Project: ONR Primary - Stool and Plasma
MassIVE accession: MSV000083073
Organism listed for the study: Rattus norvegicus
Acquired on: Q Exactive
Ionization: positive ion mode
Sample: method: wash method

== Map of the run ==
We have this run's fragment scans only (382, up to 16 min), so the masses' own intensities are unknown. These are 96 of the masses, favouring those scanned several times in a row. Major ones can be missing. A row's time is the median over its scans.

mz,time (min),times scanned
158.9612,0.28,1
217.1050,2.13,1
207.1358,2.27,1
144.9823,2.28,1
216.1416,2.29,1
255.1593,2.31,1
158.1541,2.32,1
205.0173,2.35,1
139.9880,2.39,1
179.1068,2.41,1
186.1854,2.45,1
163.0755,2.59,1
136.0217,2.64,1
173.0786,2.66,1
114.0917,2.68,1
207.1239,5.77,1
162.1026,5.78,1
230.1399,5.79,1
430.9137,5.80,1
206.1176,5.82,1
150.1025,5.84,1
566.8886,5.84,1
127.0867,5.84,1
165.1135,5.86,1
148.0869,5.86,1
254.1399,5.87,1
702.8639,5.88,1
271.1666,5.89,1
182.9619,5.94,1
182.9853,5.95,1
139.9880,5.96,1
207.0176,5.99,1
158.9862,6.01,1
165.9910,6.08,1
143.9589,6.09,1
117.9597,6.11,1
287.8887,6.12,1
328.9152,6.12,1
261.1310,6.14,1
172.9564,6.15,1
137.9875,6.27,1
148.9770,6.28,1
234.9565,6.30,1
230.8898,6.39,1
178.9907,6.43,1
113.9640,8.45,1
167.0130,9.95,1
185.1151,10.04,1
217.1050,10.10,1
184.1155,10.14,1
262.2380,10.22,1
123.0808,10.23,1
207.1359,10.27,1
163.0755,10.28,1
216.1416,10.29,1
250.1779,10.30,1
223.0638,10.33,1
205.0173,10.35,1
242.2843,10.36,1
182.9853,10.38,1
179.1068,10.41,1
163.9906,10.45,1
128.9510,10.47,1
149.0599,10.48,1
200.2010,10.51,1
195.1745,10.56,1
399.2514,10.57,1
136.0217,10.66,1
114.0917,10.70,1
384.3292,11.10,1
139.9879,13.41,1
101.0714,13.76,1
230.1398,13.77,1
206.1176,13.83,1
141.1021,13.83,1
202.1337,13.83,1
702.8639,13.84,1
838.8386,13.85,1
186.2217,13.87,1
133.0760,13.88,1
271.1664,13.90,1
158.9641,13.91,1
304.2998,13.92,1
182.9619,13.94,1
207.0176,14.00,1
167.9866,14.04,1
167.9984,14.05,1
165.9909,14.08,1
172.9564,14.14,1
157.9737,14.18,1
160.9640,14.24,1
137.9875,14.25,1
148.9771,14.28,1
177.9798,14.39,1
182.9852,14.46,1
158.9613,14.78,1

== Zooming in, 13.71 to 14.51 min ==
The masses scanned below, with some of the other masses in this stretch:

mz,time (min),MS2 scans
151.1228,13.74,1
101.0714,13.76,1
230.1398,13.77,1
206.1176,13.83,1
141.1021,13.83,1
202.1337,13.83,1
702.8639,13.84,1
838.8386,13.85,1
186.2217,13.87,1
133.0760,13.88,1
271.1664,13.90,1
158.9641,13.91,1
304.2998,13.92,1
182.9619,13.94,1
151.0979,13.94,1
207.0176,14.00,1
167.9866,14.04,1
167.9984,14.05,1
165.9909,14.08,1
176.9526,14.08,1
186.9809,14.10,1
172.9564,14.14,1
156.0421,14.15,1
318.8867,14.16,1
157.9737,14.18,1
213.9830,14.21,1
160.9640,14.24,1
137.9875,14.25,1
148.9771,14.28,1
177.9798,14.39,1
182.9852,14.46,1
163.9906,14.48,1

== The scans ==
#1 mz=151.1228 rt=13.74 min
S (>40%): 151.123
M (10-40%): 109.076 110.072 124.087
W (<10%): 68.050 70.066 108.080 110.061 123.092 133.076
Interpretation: Tentative composition C9H15N2+.

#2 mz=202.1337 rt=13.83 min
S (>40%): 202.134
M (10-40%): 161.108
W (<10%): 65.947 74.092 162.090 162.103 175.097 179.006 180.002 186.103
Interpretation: Tentative composition C12H16N3+.

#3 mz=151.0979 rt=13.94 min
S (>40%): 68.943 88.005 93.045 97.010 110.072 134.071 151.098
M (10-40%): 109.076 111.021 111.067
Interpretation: The ion is C7H11N4+. This ion alone may not settle the call.

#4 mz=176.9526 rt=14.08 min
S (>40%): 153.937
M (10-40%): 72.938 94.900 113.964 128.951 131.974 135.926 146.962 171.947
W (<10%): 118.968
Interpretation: Likely inorganic or metal-containing ion. Confidence 0.80.

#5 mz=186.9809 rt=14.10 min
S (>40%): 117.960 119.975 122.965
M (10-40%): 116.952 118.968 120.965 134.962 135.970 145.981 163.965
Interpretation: Likely inorganic or metal-containing ion. Confidence 0.80.

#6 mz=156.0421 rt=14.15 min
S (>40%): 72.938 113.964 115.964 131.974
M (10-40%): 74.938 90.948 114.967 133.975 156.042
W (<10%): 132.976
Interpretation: Likely inorganic or metal-containing ion. This scan alone may not settle the call. Confidence 0.78.

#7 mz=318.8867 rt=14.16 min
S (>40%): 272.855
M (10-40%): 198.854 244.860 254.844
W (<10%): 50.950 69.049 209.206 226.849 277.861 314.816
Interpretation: Likely inorganic or metal-containing ion. Confidence 0.80.

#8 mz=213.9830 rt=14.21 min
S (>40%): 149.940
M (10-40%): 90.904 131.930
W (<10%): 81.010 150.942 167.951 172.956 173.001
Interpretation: Likely inorganic or metal-containing ion. Confidence 0.80.

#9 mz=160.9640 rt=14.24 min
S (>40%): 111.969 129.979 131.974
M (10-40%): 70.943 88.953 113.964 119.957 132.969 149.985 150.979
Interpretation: Likely inorganic or metal-containing ion. Confidence 0.80.

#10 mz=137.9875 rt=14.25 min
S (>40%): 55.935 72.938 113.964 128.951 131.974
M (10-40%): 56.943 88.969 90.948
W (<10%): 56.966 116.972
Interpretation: Likely inorganic or metal-containing ion. Confidence 0.80.

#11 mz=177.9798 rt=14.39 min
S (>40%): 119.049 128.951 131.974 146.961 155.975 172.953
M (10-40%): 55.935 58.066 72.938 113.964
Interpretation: Likely inorganic or metal-containing ion. Confidence 0.80.

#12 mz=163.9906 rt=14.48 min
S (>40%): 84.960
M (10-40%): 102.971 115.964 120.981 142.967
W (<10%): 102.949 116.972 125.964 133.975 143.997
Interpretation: Likely inorganic or metal-containing ion. Confidence 0.80.

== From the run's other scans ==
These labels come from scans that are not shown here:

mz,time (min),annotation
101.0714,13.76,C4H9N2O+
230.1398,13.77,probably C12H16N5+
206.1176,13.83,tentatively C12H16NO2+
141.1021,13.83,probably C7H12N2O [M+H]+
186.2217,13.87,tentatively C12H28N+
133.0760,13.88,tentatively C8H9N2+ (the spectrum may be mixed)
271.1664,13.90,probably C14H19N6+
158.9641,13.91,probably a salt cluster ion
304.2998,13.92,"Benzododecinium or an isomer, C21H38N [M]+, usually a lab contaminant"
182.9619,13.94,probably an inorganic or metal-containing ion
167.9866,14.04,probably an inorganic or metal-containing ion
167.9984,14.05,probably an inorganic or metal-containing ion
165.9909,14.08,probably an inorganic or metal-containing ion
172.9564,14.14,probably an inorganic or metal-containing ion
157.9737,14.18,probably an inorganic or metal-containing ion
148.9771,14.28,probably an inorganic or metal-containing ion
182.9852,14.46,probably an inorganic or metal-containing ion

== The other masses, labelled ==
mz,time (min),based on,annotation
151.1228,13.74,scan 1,tentatively C9H15N2+
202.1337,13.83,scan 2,tentatively C12H16N3+
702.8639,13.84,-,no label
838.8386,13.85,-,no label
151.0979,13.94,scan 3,probably C7H11N4+
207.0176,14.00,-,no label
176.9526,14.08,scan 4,probably an inorganic or metal-containing ion
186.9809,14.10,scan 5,probably an inorganic or metal-containing ion
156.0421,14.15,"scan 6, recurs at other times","probably an inorganic or metal-containing ion (perhaps background, or a peak's tail)"
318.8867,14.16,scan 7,probably an inorganic or metal-containing ion
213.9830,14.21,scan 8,probably an inorganic or metal-containing ion
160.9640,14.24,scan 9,probably an inorganic or metal-containing ion
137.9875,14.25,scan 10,probably an inorganic or metal-containing ion
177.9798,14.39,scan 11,probably an inorganic or metal-containing ion
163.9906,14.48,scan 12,probably an inorganic or metal-containing ion